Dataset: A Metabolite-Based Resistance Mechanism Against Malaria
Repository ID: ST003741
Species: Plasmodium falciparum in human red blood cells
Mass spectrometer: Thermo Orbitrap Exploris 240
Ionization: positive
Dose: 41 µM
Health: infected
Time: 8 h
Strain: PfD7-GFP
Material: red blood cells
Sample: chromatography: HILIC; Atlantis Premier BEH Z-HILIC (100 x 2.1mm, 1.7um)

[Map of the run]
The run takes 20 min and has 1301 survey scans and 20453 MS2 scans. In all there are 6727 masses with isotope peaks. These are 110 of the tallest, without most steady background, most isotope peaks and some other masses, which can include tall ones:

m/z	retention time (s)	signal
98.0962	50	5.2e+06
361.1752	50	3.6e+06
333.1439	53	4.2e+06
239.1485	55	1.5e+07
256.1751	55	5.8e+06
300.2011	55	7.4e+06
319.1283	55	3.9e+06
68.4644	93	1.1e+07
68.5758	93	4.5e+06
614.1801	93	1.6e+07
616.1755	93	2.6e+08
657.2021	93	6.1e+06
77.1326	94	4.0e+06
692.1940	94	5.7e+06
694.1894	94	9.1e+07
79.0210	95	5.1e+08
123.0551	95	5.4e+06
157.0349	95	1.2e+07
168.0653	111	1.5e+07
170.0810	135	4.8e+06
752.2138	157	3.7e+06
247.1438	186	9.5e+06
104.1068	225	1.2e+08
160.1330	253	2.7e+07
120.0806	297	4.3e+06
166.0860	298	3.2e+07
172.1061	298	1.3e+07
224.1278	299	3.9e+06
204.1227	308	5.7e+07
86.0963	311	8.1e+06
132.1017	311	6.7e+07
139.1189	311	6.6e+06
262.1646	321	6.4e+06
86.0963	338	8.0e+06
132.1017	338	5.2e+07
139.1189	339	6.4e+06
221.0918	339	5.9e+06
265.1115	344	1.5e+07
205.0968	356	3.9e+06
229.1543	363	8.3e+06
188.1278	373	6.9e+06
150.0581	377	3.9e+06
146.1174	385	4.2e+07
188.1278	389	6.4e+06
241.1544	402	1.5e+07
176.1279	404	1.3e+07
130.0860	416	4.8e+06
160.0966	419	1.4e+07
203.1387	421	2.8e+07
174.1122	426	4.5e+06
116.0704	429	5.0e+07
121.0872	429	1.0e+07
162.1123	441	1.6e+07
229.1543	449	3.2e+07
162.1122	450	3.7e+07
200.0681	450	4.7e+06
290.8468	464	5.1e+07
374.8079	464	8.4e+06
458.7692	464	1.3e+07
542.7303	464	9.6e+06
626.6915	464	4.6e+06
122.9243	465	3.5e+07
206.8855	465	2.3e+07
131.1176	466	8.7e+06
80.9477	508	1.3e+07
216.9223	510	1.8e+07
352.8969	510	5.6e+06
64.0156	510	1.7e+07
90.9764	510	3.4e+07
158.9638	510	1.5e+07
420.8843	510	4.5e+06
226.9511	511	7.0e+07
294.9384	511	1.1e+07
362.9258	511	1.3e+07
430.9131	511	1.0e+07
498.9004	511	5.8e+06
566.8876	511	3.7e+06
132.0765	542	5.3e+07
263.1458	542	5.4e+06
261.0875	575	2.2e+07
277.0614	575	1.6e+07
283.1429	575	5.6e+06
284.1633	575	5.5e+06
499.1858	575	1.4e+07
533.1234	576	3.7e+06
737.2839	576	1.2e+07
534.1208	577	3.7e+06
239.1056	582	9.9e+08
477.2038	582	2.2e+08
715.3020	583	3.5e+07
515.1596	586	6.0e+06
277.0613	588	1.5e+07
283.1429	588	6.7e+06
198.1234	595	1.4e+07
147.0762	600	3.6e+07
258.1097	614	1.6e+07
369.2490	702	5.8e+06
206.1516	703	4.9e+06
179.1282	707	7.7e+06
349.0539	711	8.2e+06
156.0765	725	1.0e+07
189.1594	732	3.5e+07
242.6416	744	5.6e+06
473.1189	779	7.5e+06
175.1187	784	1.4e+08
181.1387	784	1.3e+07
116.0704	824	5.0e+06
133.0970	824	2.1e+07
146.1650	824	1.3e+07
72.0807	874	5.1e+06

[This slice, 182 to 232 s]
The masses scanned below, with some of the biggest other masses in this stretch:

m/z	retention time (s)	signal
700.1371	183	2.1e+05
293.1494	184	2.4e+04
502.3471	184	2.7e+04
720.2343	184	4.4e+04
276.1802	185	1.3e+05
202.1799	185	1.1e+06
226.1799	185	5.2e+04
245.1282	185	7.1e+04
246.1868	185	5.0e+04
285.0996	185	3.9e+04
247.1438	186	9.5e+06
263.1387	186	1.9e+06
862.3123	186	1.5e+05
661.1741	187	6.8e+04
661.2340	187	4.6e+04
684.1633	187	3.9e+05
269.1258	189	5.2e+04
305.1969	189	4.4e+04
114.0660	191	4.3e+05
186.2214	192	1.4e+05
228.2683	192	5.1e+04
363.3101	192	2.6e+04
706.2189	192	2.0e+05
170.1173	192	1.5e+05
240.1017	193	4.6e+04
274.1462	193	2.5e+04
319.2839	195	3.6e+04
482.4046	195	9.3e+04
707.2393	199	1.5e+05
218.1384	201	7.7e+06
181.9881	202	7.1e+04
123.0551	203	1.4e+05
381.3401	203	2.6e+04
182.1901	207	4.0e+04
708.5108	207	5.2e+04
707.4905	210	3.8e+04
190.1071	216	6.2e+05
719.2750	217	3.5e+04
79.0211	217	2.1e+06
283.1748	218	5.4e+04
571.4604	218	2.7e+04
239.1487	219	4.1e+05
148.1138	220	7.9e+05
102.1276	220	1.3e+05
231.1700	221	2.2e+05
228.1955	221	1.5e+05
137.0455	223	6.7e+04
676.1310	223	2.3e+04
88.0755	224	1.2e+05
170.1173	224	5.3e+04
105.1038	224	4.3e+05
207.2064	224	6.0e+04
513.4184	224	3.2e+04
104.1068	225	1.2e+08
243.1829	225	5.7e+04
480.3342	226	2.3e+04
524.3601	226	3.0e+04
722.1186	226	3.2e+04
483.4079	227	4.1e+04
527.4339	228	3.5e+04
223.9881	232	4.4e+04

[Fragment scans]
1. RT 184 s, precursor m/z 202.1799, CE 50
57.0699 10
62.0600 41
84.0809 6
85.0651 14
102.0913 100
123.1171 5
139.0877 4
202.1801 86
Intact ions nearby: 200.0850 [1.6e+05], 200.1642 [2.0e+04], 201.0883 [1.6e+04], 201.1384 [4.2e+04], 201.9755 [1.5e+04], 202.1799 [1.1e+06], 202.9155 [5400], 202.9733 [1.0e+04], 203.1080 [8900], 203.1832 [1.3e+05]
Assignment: Level 2: 4-Hydroxy-1-(2-hydroxyethyl)-2,2,6,6-tetramethylpiperidine | C11H23NO2 | [M+H]+ | CC1(C)CC(O)CC(C)(C)N1CCO.
Assigned peaks:
- m/z 57.0699 C4H9+
- m/z 62.0600 C2H8NO+
- m/z 84.0809 C5H10N+ tetrahydropyridinium (piperidine type)
- m/z 85.0651 C5H9O+
- m/z 102.0913 C5H12NO+
- m/z 123.1171 C9H15+
- m/z 202.1801 precursor

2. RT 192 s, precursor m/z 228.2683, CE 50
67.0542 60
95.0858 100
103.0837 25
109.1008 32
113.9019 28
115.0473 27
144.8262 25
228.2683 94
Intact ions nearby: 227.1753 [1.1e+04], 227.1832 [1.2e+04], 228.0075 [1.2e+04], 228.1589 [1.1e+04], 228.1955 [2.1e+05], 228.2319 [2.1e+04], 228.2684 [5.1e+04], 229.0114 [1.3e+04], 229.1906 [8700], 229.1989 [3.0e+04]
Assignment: Composition C15H34N+; not identified further. The spectrum may be mixed.

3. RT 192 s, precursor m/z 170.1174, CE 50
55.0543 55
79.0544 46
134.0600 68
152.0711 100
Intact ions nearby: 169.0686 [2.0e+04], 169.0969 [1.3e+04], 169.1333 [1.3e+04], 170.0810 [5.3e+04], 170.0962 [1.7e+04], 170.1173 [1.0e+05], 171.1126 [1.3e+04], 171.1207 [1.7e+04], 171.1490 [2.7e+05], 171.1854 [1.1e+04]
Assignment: Tentative composition C9H16NO2+.

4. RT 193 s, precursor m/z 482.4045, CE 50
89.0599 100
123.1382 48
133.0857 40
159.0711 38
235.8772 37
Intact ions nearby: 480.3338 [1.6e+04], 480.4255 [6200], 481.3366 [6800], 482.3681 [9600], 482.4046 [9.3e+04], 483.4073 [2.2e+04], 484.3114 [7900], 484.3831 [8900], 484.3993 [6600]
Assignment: Ion C25H56NO7+, likely [M+NH4]+ of C25H52O7; structure open. Likely class: Organooxygen compounds. A better scan would help confirm this.
Structure candidates for C25H52O7 [M+NH4]+, most likely first:
- 0.46 CCCCCCCCCCCCCOCCOCCOCCOCCOCCOCCO
- 0.03 CC(C)CCCCCCCCCCOCCOCCOCCOCCOCCOCCO
- 0.51 other

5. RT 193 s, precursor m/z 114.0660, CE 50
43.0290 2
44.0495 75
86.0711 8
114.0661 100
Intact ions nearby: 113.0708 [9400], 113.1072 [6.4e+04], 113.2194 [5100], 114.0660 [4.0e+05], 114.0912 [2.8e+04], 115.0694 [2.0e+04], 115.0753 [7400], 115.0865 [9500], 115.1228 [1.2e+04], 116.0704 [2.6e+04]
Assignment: Ion C4H8N3O+, likely [M+H]+ of C4H7N3O; structure open.
Structure candidates for C4H7N3O [M+H]+, most likely first:
- 0.37 Creatinine, CN1CC(=O)NC1=N
- 0.63 other
Assigned peaks:
- m/z 44.0495 C2H6N+ (C2H2N2O lost)
- m/z 86.0711 C3H8N3+ (CO lost)
- m/z 114.0661 precursor

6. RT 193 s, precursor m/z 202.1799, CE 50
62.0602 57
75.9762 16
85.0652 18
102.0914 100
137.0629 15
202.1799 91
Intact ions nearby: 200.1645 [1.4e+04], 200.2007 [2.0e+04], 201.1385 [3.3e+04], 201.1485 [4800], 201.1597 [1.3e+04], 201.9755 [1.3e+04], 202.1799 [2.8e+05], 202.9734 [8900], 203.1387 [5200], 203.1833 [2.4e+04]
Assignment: Tentatively 4-Hydroxy-1-(2-hydroxyethyl)-2,2,6,6-tetramethylpiperidine, CC1(C)CC(O)CC(C)(C)N1CCO (C11H23NO2, [M+H]+).
Structure candidates for C11H23NO2 [M+H]+, most likely first:
- 0.52 4-Hydroxy-1-(2-hydroxyethyl)-2,2,6,6-tetramethylpiperidine, CC1(C)CC(O)CC(C)(C)N1CCO
- 0.48 other
Assigned peaks:
- m/z 62.0602 C2H8NO+
- m/z 85.0652 C5H9O+
- m/z 102.0914 C5H12NO+
- m/z 202.1799 precursor

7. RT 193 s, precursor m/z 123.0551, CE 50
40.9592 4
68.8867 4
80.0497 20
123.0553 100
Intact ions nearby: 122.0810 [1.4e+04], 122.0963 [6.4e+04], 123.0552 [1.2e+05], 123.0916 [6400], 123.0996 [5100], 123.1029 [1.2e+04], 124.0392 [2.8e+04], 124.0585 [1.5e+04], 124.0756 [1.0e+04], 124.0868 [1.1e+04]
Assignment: Ion C6H7N2O+, likely [M+H]+ of C6H6N2O; structure open.
Structure candidates for C6H6N2O [M+H]+, most likely first:
- 0.43 Nicotinamide, NC(=O)c1cccnc1
- 0.12 Isonicotinamide, NC(=O)c1ccncc1
- 0.06 4H-pyrrolo[1,2-e][1,2,5]oxadiazine, C1=NOc2cccn2C1
- 0.39 other
Assigned peaks:
- m/z 80.0497 C5H6N+ (HNCO lost)
- m/z 123.0553 precursor

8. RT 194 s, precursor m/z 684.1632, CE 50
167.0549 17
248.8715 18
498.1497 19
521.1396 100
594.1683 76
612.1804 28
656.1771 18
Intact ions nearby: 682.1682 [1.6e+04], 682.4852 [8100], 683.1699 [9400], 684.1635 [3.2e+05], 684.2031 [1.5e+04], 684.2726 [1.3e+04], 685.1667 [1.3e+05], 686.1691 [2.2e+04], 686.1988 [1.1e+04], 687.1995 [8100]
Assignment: Likely siloxane background ion. A better scan would help confirm this.

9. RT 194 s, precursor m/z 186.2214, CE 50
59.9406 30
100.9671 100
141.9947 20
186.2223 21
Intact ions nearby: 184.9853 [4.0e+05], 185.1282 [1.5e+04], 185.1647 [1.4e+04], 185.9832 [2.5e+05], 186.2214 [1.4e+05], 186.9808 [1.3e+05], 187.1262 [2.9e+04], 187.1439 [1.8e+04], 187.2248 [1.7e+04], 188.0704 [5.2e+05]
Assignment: Tentative composition C12H28N+. Some main peaks are unassigned, so the spectrum may be mixed. The spectrum may be mixed.

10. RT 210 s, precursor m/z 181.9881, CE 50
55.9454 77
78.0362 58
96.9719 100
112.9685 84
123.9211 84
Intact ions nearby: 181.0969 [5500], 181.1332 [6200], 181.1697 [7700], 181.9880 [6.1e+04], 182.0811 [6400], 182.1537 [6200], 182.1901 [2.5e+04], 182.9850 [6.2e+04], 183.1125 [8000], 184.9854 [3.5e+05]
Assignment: Likely inorganic or metal-containing ion.

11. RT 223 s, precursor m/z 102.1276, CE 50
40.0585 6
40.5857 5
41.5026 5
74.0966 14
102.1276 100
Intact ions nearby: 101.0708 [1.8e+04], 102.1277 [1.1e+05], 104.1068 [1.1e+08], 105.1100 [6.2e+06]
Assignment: Composition C6H16N+; not identified further. A better scan would help confirm this.

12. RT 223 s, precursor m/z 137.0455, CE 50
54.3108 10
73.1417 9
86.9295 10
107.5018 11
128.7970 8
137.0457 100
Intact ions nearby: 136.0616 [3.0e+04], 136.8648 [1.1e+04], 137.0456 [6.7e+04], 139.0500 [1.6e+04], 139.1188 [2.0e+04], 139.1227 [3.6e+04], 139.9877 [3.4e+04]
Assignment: Composition C5H5N4O+; not identified further. A better scan would help confirm this.

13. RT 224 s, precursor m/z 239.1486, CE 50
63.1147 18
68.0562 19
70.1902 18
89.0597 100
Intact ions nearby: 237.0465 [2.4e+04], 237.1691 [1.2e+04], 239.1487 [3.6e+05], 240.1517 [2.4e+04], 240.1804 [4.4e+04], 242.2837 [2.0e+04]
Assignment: Ion C10H23O6+, likely [M+H]+ of C10H22O6; structure open. A better scan would help confirm this.
Structure candidates for C10H22O6 [M+H]+, most likely first:
- 0.41 pentaethylene glycol, OCCOCCOCCOCCOCCO
- 0.03 COCC(O)COCCOCCOCCO
- 0.56 other
Assigned peaks:
- m/z 89.0597 C4H9O2+

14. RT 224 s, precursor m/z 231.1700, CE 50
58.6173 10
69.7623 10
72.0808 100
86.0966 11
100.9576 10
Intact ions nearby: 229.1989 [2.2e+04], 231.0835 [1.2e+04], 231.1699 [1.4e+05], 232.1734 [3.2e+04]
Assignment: Tentatively Valylleucine, CC(C)CC(NC(=O)C(N)C(C)C)C(=O)O or a related isomer (C11H22N2O3, [M+H]+). Likely class: Carboxylic acids and derivatives.
Structure candidates for C11H22N2O3 [M+H]+, most likely first:
- 0.46 Valylleucine, CC(C)CC(NC(=O)C(N)C(C)C)C(=O)O
- 0.05 ValylIsoleucine, CCC(C)C(NC(=O)C(N)C(C)C)C(=O)O
- 0.03 NCCCCNC(=O)CCCCCC(=O)O (in silico)
- 0.46 other
Assigned peaks:
- m/z 72.0808 C4H10N+
- m/z 86.0966 C5H12N+

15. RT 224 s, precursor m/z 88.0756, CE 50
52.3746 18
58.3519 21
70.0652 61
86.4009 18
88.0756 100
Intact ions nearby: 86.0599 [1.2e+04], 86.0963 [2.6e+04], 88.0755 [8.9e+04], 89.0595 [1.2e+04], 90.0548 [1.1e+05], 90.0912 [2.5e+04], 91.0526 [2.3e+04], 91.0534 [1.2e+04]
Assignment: Ion C4H10NO+, likely [M+H]+ of C4H9NO; structure open. A better scan would help confirm this.
Structure candidates for C4H9NO [M+H]+, most likely first:
- 0.14 3-aminobut-3-en-2-ol, C=C(N)C(C)O
- 0.05 2-(1-Aziridinyl)ethanol, OCCN1CC1
- 0.04 (1-methylaziridin-2-yl)methanol, CN1CC1CO
- 0.77 other
Assigned peaks:
- m/z 70.0652 C4H8N+ (H2O lost)
- m/z 88.0756 precursor

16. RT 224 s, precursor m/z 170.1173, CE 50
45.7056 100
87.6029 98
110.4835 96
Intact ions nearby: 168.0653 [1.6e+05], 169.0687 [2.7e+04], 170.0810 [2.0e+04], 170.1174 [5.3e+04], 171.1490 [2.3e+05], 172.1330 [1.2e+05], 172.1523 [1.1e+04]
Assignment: Composition C9H16NO2+; not identified further. A better scan would help confirm this. Some main peaks are unassigned, so the spectrum may be mixed.

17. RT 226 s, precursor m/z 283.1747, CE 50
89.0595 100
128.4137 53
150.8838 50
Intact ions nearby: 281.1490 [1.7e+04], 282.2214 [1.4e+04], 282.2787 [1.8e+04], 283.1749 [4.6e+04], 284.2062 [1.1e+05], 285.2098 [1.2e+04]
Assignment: Composition C12H27O7+; not identified further. A better scan would help confirm this. Some main peaks are unassigned, so the spectrum may be mixed.

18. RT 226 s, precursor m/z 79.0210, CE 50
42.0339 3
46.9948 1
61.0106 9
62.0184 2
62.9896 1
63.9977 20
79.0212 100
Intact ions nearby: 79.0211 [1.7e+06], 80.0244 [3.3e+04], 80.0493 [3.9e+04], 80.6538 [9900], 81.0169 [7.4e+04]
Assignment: [M+H]+ of C2H6OS, probably Dimethyl sulfoxide, C[S+](C)[O-].
Structure candidates for C2H6OS [M+H]+, most likely first:
- 0.77 Dimethyl sulfoxide, C[S+](C)[O-]
- 0.23 other
Assigned peaks:
- m/z 61.0106 C2H5S+ (H2O lost)
- m/z 79.0212 precursor

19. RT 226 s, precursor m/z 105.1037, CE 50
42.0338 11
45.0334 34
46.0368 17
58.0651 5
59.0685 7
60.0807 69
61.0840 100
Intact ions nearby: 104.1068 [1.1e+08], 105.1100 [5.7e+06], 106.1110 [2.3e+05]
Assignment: No confident match or formula. The spectrum may be mixed.

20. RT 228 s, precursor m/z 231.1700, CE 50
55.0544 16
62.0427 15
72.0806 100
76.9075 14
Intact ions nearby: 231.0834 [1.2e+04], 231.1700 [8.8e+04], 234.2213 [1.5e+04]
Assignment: Ion C11H23N2O3+, likely [M+H]+ of C11H22N2O3; structure open. Likely class: Carboxylic acids and derivatives.
Assigned peaks:
- m/z 55.0544 C4H7+
- m/z 72.0806 C4H10N+

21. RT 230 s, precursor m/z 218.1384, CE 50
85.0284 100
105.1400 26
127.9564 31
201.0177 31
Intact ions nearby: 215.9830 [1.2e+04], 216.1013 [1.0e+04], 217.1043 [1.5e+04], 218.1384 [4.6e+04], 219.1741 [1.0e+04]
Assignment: Composition C10H20NO4+; not identified further.
Assigned peaks:
- m/z 85.0284 C4H5O2+

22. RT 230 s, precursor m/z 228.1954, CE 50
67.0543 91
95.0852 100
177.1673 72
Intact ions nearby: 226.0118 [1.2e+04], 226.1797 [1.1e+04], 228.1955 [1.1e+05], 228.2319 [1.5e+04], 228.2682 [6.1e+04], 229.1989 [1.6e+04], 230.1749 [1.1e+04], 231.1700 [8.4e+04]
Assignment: Composition C13H26NO2+; not identified further.
Assigned peaks:
- m/z 67.0543 C5H7+
- m/z 95.0852 C7H11+

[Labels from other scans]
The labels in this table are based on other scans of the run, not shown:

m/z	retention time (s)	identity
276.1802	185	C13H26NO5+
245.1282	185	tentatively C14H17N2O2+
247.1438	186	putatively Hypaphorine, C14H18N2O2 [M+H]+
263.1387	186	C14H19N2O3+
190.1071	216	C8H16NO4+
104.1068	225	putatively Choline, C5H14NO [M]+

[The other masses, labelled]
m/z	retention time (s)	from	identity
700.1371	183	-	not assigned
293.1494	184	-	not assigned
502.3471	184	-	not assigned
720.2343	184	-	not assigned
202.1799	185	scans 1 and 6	putatively 4-Hydroxy-1-(2-hydroxyethyl)-2,2,6,6-tetramethylpiperidine, C11H23NO2 [M+H]+, usually a lab contaminant
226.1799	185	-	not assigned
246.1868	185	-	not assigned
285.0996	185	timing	probably [M+K]+ of the molecule that gives 247.1438 (putatively Hypaphorine)
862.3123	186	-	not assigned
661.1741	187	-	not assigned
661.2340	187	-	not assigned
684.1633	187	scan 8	probably a siloxane background ion
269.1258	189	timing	probably [M+Na]+ of the molecule that gives 247.1438 (putatively Hypaphorine)
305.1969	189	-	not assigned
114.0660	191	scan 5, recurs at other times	probably C4H7N3O [M+H]+ (perhaps background, or a peak's tail)
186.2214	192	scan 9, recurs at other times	tentatively C12H28N+ (the spectrum may be mixed) (perhaps background, or a peak's tail)
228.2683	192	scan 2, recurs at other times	probably C15H34N+ (the spectrum may be mixed) (perhaps background, or a peak's tail)
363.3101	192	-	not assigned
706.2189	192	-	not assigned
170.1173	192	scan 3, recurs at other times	tentatively C9H16NO2+ (perhaps background, or a peak's tail)
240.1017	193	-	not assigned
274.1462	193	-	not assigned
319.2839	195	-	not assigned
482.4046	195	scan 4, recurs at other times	probably C25H52O7 [M+NH4]+ (perhaps background, or a peak's tail)
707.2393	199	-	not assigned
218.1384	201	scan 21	C10H20NO4+
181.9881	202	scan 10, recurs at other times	probably an inorganic or metal-containing ion (perhaps background, or a peak's tail)
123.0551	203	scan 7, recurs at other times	probably C6H6N2O [M+H]+ (perhaps background, or a peak's tail)
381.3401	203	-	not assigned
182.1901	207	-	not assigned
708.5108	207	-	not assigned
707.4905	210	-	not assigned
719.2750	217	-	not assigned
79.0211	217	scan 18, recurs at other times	likely Dimethyl sulfoxide, C2H6OS [M+H]+, usually a lab contaminant (perhaps background, or a peak's tail)
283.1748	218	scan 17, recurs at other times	probably C12H27O7+ (the spectrum may be mixed) (perhaps background, or a peak's tail)
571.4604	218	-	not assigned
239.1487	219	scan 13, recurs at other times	probably C10H22O6 [M+H]+ (perhaps background, or a peak's tail)
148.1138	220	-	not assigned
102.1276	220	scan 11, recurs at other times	probably C6H16N+ (perhaps background, or a peak's tail)
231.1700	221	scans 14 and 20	tentatively Valylleucine or an isomer, C11H22N2O3 [M+H]+
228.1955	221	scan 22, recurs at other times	C13H26NO2+ (perhaps background, or a peak's tail)
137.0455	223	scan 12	probably C5H5N4O+
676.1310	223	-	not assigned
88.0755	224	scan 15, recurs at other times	probably C4H9NO [M+H]+ (perhaps background, or a peak's tail)
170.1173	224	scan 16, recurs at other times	probably C9H16NO2+ (the spectrum may be mixed) (perhaps background, or a peak's tail)
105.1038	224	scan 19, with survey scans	probably an isotope peak of 104.1068
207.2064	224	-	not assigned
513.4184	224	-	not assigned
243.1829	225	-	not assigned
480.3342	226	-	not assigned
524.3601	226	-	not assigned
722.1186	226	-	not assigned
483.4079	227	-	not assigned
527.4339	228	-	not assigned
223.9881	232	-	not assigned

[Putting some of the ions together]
- At 186 s, 3 masses probably come from one molecule, putatively Hypaphorine (C14H18N2O2): 247.1438 [M+H]+, 269.1258 [M+Na]+ and 285.0996 [M+K]+.